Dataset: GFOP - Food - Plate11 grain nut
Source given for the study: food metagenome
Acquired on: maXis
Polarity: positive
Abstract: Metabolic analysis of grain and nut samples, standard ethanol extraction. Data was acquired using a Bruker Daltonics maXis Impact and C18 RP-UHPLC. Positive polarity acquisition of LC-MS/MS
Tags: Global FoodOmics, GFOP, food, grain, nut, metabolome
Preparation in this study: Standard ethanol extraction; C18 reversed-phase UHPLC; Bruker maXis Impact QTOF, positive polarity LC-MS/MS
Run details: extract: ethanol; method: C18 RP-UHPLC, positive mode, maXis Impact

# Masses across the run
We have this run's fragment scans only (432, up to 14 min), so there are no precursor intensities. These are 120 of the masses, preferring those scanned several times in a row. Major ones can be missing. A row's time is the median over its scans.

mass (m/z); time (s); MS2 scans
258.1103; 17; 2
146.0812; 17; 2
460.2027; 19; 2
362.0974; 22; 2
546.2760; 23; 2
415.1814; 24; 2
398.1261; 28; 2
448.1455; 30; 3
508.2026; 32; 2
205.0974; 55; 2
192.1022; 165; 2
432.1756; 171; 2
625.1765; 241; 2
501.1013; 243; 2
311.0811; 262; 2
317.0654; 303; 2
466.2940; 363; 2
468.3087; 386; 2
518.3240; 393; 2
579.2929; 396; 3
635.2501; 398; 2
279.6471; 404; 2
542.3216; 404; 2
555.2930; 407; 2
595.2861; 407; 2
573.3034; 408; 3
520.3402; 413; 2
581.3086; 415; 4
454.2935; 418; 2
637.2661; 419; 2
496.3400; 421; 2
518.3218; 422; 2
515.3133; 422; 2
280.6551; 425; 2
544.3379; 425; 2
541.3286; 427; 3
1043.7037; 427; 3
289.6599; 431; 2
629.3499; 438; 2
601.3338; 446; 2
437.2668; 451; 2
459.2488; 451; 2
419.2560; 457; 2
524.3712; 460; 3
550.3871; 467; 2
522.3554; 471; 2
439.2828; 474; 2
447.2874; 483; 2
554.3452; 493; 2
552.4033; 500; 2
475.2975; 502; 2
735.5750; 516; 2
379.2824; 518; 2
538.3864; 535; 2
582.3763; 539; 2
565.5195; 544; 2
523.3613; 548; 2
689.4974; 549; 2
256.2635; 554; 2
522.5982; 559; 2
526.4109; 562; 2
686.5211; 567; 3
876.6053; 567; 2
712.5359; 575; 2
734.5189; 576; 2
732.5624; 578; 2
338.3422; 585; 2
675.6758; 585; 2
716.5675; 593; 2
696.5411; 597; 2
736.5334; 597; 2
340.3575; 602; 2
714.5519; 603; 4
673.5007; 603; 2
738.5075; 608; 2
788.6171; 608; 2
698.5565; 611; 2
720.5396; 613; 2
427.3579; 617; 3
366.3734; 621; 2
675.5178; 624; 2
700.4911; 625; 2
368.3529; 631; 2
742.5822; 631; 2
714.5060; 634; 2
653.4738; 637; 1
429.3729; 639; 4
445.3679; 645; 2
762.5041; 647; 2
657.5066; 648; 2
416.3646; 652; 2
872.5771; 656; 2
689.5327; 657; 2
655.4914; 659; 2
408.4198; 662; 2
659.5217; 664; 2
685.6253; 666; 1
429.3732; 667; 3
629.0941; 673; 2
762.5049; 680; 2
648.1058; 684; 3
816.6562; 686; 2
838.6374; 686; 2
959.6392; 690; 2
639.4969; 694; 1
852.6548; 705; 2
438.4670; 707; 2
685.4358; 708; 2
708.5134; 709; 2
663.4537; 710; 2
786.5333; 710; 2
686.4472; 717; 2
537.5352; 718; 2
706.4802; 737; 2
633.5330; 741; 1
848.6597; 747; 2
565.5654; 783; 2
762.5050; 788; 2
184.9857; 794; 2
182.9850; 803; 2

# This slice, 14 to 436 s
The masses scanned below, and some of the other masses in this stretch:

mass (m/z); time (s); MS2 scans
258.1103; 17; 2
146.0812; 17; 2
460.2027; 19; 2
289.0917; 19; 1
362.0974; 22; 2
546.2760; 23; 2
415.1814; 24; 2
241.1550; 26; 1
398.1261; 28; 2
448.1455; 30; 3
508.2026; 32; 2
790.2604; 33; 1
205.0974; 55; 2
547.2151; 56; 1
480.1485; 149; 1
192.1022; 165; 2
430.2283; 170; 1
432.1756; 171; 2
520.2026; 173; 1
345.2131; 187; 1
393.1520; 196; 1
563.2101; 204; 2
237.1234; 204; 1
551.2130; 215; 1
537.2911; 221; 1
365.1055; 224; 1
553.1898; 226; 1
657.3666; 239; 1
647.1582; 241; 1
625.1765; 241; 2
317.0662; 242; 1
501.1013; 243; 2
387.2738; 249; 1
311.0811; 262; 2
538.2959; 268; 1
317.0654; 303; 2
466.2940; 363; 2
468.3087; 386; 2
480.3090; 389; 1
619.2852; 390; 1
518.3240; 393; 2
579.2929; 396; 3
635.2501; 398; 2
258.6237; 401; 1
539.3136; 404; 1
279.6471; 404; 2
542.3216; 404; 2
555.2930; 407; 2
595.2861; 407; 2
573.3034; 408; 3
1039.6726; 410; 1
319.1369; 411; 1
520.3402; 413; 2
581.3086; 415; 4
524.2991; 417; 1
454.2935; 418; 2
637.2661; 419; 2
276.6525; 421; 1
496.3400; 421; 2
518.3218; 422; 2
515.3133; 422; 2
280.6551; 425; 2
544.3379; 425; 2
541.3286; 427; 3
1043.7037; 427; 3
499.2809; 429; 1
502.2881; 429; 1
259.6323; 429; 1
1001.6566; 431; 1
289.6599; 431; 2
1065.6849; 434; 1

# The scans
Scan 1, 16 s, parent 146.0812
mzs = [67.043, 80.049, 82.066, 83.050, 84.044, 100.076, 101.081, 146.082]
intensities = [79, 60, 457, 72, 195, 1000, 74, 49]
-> C6H12NO3+; most likely C6H11NO3 as [M+H]+. No structure assigned. (p = 0.98). Likely class: Carboxylic acids and derivatives.
Possible structures for C6H11NO3 [M+H]+ (probability):
  CN1CC(O)CC1C(=O)O: 0.30
  O=C(O)C1CCC(O)CN1: 0.09
  none of these: 0.61
Assigned peaks:
  80.049 C5H6N+
  82.066 C5H8N+ loss of CH2O2 + H2O
  83.050 C5H7O+ loss of CH5NO2
  84.044 C4H6NO+ loss of C2H6O2
  100.076 C5H10NO+ loss of CH2O2
  146.082 C6H12NO3+ (precursor)

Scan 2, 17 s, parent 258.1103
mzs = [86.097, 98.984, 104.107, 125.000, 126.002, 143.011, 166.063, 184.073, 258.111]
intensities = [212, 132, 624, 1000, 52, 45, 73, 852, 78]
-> Neutral formula C8H20NO6P ([M+H]+); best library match Glycero-3-phosphocholine, SMILES C[N+](C)(C)CCOP(=O)([O-])OCC(O)CO. (Lipids and lipid-like molecules / Glycerophospholipids).
Assigned peaks:
  86.097 C5H12N+
  98.984 H4O4P+
  104.107 C5H14NO+ choline
  125.000 C2H6O4P+
  166.063 C5H13NO3P+ (*P(=O)([O-])OCC[N+](C)(C)C)
  184.073 C5H15NO4P+ phosphocholine head group
  258.111 C8H21NO6P+ (precursor)

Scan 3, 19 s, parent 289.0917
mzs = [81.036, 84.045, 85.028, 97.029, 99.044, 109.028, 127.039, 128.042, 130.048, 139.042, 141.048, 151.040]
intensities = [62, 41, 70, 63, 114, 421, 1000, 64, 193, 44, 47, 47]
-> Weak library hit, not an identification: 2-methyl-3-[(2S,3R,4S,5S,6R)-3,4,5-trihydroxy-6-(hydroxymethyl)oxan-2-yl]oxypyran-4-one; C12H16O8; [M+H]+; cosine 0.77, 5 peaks. Candidate ion formulas, none certain: C12H17O8+, score 0.68. If right, neutral C12H16O8, [M+H]+. Under C12H17O8+: assigned ions: 127.039 C6H7O3+, 109.028 C6H5O2+, 99.044 C5H7O2+, 85.028 C4H5O2+. Losses from the precursor: C6H10O5 to 127.039, C6H12O6 to 109.028.

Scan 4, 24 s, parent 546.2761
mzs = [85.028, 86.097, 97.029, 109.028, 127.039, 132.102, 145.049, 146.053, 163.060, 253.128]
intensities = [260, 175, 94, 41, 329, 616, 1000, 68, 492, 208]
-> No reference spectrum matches. Formula: undetermined. By mass alone: 163.060 C6H11O5+, 145.049 C6H9O4+, 132.102 C6H14NO2+, 127.039 C6H7O3+, 97.029 C5H5O2+, 86.097 C5H12N+, 85.028 C4H5O2+.

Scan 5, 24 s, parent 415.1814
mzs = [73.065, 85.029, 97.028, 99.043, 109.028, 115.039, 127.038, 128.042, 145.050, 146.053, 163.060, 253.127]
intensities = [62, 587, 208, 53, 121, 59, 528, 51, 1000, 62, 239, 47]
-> C16H31O12+; most likely C16H30O12 as [M+H]+. No structure assigned. (p = 0.98).
Assigned peaks:
  73.065 C4H9O+
  85.029 C4H5O2+
  97.028 C5H5O2+
  99.043 C5H7O2+
  109.028 C6H5O2+
  115.039 C5H7O3+
  127.038 C6H7O3+
  145.050 C6H9O4+
  163.060 C6H11O5+
  253.127 C10H21O7+

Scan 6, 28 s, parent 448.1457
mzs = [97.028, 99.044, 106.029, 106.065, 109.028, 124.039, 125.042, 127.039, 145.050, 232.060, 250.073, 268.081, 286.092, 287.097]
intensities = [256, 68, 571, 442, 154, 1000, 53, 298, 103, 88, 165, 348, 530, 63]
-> C18H26NO12+; most likely C18H25NO12 as [M+H]+. No structure assigned. (p = 0.97).
Possible structures for C18H25NO12 [M+H]+ (probability):
  O=C(OCC1OC(OC2(CO)OC(CO)C(O)C2O)C(O)C(O)C1O)c1cccnc1 (in silico): 0.16
  O=C(OCC1OC(OC2OC(CO)C(O)C(O)C2O)C(O)C(O)C1O)c1cccnc1 (in silico): 0.05
  none of these: 0.79
Assigned peaks:
  97.028 C5H5O2+
  99.044 C5H7O2+
  106.029 C6H4NO+
  106.065 C7H8N+
  109.028 C6H5O2+
  124.039 C6H6NO2+
  127.039 C6H7O3+
  145.050 C6H9O4+
  232.060 C12H10NO4+
  268.081 C12H14NO6+
  286.092 C12H16NO7+

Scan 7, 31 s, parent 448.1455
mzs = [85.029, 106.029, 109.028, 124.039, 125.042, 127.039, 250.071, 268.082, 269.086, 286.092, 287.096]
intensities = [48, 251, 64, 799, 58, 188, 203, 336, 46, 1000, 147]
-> The ion is C18H26NO12+. (p = 1.00).
Assigned peaks:
  85.029 C4H5O2+
  106.029 C6H4NO+
  109.028 C6H5O2+
  124.039 C6H6NO2+
  127.039 C6H7O3+
  250.071 C12H12NO5+
  268.082 C12H14NO6+
  286.092 C12H16NO7+

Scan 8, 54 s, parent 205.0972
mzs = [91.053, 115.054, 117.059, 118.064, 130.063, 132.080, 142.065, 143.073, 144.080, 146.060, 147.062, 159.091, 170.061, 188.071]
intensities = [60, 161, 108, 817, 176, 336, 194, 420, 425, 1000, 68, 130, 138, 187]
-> Putatively Tryptophan (C11H12N2O2, [M+H]+): NC(Cc1c[nH]c2ccccc12)C(=O)O. Belongs to Organoheterocyclic compounds > Indoles and derivatives.
Assigned peaks:
  115.054 C9H7+ loss of C2H6N2O2
  118.064 C8H8N+ (*c1c[nH]c2ccccc12)
  132.080 C9H10N+ (*Cc1c[nH]c2ccccc12)
  142.065 C10H8N+ loss of CH5NO2
  143.073 C10H9N+•
  144.080 C10H10N+ loss of CH3NO2
  146.060 C9H8NO+ loss of C2H5NO
  159.091 C10H11N2+ tryptophan immonium
  188.071 C11H10NO2+ loss of NH3

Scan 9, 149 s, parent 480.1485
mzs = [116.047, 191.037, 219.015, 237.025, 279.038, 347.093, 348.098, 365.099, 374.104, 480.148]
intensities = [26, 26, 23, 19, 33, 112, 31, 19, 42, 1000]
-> The ion is C20H27NNaO11+.

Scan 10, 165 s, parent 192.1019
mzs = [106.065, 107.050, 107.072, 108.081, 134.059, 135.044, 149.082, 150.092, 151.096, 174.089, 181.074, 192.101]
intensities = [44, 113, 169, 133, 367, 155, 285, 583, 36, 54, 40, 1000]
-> The ion is C11H14NO2+. (p = 1.00). Likely class: Pyridines and derivatives.
Assigned peaks:
  106.065 C7H8N+ loss of C4H6O2
  107.050 C7H7O+ loss of C4H7NO
  107.072 C7H9N+•
  108.081 C7H10N+ loss of C4H4O2
  134.059 C8H8NO+ loss of C3H6O
  135.044 C8H7O2+ loss of C3H7N
  150.092 C9H12NO+ loss of C2H2O
  192.101 C11H14NO2+ (precursor)

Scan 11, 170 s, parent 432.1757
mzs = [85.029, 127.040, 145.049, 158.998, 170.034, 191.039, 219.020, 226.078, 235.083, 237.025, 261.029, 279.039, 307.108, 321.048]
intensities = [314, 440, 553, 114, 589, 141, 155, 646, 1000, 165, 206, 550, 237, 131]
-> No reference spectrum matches. Formula: undetermined. By mass alone: 145.049 C6H9O4+.

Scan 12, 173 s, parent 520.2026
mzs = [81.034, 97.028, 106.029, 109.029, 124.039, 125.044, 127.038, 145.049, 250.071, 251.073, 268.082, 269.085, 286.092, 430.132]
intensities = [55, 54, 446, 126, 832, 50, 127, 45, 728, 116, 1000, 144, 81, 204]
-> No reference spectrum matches. Formula: undetermined. By mass alone: 124.039 C6H6NO2+, 81.034 C5H5O+.

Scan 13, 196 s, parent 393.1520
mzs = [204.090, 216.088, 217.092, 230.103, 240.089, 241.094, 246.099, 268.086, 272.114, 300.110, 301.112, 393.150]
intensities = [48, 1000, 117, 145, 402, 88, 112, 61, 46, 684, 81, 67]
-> [M+H]+ of C16H20N6O6; best candidate, uncertain: COC(=O)NC(C(=O)OC)C(O)Cc1c(C)nc2n(C)c3nc[nH]c3c(=O)n12. (p = 0.66). Likely class: Carboxylic acids and derivatives.
Possible structures for C16H20N6O6 [M+H]+ (probability):
  COC(=O)NC(C(=O)OC)C(O)Cc1c(C)nc2n(C)c3nc[nH]c3c(=O)n12: 0.66
  COC(=O)NC(CC(O)c1c(C)nc2n(C)c3nc[nH]c3c(=O)n12)C(=O)OC (in silico): 0.03
  none of these: 0.31
Assigned peaks:
  216.088 C10H10N5O+
  230.103 C11H12N5O+
  240.089 C12H10N5O+
  246.099 C11H12N5O2+
  272.114 C13H14N5O2+
  300.110 C14H14N5O3+ loss of C2H7NO3
  393.150 C16H21N6O6+ (precursor)

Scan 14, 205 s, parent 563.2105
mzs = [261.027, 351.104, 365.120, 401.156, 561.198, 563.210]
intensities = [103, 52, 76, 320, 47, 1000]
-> The ion is C26H36NaO12+. (p = 0.98).
Assigned peaks:
  351.104 C15H20NaO8+
  365.120 C16H22NaO8+
  401.156 C20H26NaO7+
  563.210 C26H36NaO12+ (precursor)

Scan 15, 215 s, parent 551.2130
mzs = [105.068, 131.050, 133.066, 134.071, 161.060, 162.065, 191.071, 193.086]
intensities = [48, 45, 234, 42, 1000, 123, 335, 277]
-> C27H35O12+; most likely C27H34O12 as [M+H]+. No structure assigned. (p = 0.73).
Assigned peaks:
  131.050 C9H7O+
  161.060 C10H9O2+
  191.071 C11H11O3+
  193.086 C11H13O3+

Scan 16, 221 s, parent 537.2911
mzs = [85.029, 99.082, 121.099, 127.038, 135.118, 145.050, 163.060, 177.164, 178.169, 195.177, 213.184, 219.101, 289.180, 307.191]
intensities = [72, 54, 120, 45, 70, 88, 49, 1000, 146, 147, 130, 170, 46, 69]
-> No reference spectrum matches. Formula: undetermined. Losses from the precursor: C12H20O10 to 213.184. By mass alone: 145.050 C7H5N4+.

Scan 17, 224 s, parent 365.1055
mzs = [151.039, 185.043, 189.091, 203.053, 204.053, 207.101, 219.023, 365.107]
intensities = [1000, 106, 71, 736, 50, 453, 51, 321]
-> C12H22NaO11+; most likely C12H22O11 as [M+Na]+. No structure assigned. (p = 0.70). Likely class: Organooxygen compounds.
Assigned peaks:
  151.039 C8H7O3+
  189.091 C12H13O2+
  203.053 C6H12NaO6+
  365.107 C12H22NaO11+ (precursor)

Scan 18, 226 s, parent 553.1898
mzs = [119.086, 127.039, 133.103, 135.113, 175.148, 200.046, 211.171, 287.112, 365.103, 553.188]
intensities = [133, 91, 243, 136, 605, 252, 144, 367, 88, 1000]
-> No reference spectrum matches. Formula: undetermined. By mass alone: 135.113 C5H15N2O2+, 119.086 C9H11+.

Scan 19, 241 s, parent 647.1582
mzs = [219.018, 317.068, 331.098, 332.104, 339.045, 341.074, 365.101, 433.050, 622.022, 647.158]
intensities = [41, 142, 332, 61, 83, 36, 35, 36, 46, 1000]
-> The ion is C28H32NaO16+.

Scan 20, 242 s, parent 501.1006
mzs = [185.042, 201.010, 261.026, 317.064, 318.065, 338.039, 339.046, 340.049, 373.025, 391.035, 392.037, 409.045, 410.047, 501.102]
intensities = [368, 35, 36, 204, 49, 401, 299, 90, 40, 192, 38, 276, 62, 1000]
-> [M+Na]+ of C22H22O12; probably Isorhamnetin-3-O-glucoside, COc1cc(-c2oc3cc(O)cc(O)c3c(=O)c2OC2OC(CO)C(O)C(O)C2O)ccc1O or a near isomer.

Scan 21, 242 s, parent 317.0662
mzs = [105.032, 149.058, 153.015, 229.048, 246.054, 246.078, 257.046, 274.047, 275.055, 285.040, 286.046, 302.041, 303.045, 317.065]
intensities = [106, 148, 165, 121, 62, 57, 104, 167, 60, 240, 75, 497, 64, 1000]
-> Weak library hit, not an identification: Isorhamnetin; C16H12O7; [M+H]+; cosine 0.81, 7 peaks. Formula: undetermined. Losses from the precursor: CH4O to 285.040, C2H2O to 275.055, C2H4O2 to 257.046.

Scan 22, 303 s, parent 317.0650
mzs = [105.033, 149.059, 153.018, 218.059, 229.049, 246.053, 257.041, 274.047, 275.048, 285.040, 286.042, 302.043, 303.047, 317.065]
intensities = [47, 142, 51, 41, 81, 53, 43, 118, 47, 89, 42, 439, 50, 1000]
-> Tentative: Isorhamnetin (C16H12O7, [M+H]+), COc1cc(-c2oc3cc(O)cc(O)c3c(=O)c2O)ccc1O, or a close isomer. Alternative with the same formula: Tamarixetin (COc1ccc(-c2oc3cc(O)cc(O)c3c(=O)c2O)cc1O). Compound class: Flavonoids.
Assigned peaks:
  153.018 C7H5O4+
  229.049 C13H9O4+ loss of C3H4O3
  274.047 C14H10O6+•
  285.040 C15H9O6+ loss of CH4O
  302.043 C15H10O7+•
  317.065 C16H13O7+ (precursor)

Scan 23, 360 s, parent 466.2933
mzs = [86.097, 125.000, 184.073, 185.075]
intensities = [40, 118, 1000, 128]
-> lysophosphatidylcholine; LPC 14:1; C22H44NO7P; [M+H]+.
Assigned peaks:
  86.097 C5H12N+
  125.000 C2H6O4P+
  184.073 C5H15NO4P+

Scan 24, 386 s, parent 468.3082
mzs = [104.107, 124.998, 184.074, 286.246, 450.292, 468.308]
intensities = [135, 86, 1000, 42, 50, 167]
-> lysophosphatidylcholine; LPC 14:0; C22H46NO7P; [M+H]+.
Assigned peaks:
  104.107 C5H14NO+
  184.074 C5H15NO4P+
  468.308 C22H47NO7P+ (precursor)

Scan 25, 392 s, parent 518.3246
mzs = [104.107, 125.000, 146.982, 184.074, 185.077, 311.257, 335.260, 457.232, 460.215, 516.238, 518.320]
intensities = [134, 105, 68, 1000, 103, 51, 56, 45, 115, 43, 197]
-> C26H49NO7P+; most likely C26H48NO7P as [M+H]+. No structure assigned. (p = 0.85). Likely class: Glycerophospholipids.
Assigned peaks:
  104.107 C5H14NO+
  125.000 C2H6O4P+
  184.074 C5H15NO4P+
  311.257 C19H35O3+
  518.320 C26H49NO7P+ (precursor)

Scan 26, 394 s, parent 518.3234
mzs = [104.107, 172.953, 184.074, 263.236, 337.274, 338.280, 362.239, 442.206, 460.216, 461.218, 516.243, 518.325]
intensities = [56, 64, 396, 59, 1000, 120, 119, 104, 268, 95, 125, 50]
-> LPC 18:3, C26H48NO7P, [M+H]+; lysophosphatidylcholine by its class-specific fragments.
Assigned peaks:
  104.107 C5H14NO+
  184.074 C5H15NO4P+
  263.236 C18H31O+
  337.274 C21H37O3+
  518.325 C26H49NO7P+ (precursor)

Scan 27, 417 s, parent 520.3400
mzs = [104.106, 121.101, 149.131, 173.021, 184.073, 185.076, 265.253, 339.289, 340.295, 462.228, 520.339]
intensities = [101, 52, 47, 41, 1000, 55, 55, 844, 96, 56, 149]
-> Lipid: LPC 18:2 (C26H50NO7P, [M+H]+).
Assigned peaks:
  104.106 C5H14NO+
  121.101 C9H13+
  173.021 C3H10O6P+
  184.073 C5H15NO4P+
  265.253 C18H33O+
  339.289 C21H39O3+
  520.339 C26H51NO7P+ (precursor)

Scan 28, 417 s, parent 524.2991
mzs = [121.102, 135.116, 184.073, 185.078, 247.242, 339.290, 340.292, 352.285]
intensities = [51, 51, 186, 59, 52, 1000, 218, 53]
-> Tentatively the lipid LPS 18:1 (C24H46NO9P, [M+H]+). (p = 0.64).
Assigned peaks:
  135.116 C10H15+
  184.073 C5H15NO4P+
  247.242 C18H31+
  339.290 C21H39O3+
  352.285 C21H38NO3+

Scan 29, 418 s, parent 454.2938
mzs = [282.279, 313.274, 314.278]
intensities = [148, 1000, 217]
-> [M+H]+ of LPE 16:0, C21H44NO7P (rule-based lipid annotation).
Assigned peaks:
  282.279 C18H36NO+
  313.274 C19H37O3+

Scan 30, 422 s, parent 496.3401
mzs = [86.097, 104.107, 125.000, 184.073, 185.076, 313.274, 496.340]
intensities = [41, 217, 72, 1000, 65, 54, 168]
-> [M+H]+ of LPC 16:0, C24H50NO7P (rule-based lipid annotation).
Assigned peaks:
  86.097 C5H12N+
  104.107 C5H14NO+
  125.000 C2H6O4P+
  184.073 C5H15NO4P+
  313.274 C19H37O3+
  496.340 C24H51NO7P+ (precursor)

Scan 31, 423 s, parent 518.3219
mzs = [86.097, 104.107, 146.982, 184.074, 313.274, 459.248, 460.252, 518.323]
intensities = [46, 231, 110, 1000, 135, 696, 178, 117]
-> Elutes with scan 30, and together they fit one molecule, C24H50NO7P, as [M+H]+ there and [M+Na]+ here. The ion is then C24H50NNaO7P+.
Assigned peaks:
  86.097 C5H12N+
  104.107 C5H14NO+
  146.982 C2H5NaO4P+
  313.274 C19H37O3+
  459.248 C21H41NaO7P+ loss of C3H9N
  518.323 C24H50NNaO7P+ (precursor)

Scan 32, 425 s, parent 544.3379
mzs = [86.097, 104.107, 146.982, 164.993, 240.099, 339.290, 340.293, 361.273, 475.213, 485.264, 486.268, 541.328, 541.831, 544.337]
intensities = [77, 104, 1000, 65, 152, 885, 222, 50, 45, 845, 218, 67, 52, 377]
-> C26H52NNaO7P+; most likely C26H52NO7P as [M+Na]+. No structure assigned. (p = 0.95). Likely class: Glycerophospholipids.
Assigned peaks:
  86.097 C5H12N+
  104.107 C5H14NO+
  146.982 C2H5NaO4P+
  164.993 C2H7NaO5P+
  339.290 C21H39O3+
  361.273 C23H37O3+
  485.264 C23H43NaO7P+ loss of C3H9N

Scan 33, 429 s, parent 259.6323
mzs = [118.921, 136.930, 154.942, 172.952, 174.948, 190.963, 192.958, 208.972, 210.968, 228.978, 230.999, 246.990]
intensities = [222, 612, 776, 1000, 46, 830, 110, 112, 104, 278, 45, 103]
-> Reads as inorganic or metal-containing ion. (p = 0.80)

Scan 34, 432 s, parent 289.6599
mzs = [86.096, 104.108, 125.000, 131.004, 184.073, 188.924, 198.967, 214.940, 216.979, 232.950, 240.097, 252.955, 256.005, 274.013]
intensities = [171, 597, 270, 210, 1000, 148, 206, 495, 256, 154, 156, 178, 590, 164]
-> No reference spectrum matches. Formula: undetermined. By mass alone: 86.096 C5H12N+.

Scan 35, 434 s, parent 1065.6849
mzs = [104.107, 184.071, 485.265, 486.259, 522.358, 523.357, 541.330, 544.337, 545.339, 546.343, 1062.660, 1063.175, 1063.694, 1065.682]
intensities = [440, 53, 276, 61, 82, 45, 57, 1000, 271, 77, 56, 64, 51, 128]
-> The ion is C52H104N2NaO14P2+. Some main peaks are unassigned, so the spectrum may be mixed.

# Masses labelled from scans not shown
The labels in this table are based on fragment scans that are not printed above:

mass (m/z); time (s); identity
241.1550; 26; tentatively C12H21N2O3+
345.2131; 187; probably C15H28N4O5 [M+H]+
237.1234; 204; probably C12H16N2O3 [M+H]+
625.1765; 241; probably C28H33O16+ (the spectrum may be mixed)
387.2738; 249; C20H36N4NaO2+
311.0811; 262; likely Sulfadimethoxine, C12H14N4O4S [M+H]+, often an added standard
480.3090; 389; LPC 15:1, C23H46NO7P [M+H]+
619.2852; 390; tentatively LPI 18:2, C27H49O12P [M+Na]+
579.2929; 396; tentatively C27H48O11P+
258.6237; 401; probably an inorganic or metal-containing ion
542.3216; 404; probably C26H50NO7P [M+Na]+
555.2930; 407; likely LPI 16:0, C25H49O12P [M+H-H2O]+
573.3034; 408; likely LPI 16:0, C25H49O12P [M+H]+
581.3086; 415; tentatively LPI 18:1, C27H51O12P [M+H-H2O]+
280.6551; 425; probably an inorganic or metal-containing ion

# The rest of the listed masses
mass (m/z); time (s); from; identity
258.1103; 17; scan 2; putatively Glycero-3-phosphocholine, C8H20NO6P [M+H]+
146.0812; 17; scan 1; probably C6H11NO3 [M+H]+
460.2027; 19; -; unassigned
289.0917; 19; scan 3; unassigned
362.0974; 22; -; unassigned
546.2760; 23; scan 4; unassigned
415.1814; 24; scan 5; probably C16H30O12 [M+H]+
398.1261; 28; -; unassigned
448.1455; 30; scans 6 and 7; probably C18H25NO12 [M+H]+
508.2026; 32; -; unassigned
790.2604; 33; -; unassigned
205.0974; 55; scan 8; putatively Tryptophan, C11H12N2O2 [M+H]+
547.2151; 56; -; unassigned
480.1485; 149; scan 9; probably C20H27NNaO11+
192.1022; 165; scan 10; C11H14NO2+
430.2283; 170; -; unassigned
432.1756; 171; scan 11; unassigned
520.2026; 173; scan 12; unassigned
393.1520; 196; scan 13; tentatively COC(=O)NC(C(=O)OC)C(O)Cc1c(C)nc2n(C)c3nc[nH]c3c(=O)n12, C16H20N6O6 [M+H]+
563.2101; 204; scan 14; C26H36NaO12+
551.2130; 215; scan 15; probably C27H34O12 [M+H]+
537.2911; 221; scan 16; unassigned
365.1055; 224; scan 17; probably C12H22O11 [M+Na]+
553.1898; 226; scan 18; unassigned
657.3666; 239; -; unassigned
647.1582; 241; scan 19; probably C28H32NaO16+
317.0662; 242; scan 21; unassigned
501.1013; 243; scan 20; likely Isorhamnetin-3-O-glucoside or an isomer, C22H22O12 [M+Na]+
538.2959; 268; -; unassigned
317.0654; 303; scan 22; tentatively Isorhamnetin or an isomer, C16H12O7 [M+H]+
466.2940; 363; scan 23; LPC 14:1, C22H44NO7P [M+H]+
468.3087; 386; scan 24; LPC 14:0, C22H46NO7P [M+H]+
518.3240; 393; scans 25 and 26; LPC 18:3, C26H48NO7P [M+H]+
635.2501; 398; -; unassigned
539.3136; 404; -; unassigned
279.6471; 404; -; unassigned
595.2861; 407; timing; probably [M+Na]+ of the molecule that gives 573.3034 (likely LPI 16:0)
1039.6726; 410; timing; probably [2M+H]+ of the molecule that gives 520.3402 (LPC 18:2)
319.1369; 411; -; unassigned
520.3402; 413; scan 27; LPC 18:2, C26H50NO7P [M+H]+
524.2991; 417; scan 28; tentatively LPS 18:1, C24H46NO9P [M+H]+
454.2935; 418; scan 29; LPE 16:0, C21H44NO7P [M+H]+
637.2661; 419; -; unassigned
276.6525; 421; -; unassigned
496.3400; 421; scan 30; LPC 16:0, C24H50NO7P [M+H]+
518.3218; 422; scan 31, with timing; probably [M+Na]+ of the molecule that gives 496.3400 (LPC 16:0)
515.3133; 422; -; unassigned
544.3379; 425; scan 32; probably C26H52NO7P [M+Na]+
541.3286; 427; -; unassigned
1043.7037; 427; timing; probably [2M+H]+ of the molecule that gives 544.3379 (C26H52NO7P)
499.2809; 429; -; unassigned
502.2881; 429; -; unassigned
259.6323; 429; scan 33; probably an inorganic or metal-containing ion
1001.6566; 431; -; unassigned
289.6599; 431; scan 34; unassigned
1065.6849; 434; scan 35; probably C52H104N2NaO14P2+ (the spectrum may be mixed)

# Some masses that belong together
- At 408 s, 2 masses probably come from one molecule, likely LPI 16:0 (C25H49O12P): 573.3034 [M+H]+ and 595.2861 [M+Na]+.
- At 413 s, 2 masses probably come from one molecule, LPC 18:2 (C26H50NO7P): 520.3402 [M+H]+ and 1039.6726 [2M+H]+.
- At 421 s, 2 masses probably come from one molecule, LPC 16:0 (C24H50NO7P): 496.3400 [M+H]+ and 518.3218 [M+Na]+.
- At 425 s, 2 masses probably come from one molecule, C26H52NO7P: 544.3379 [M+Na]+ and 1043.7037 [2M+H]+.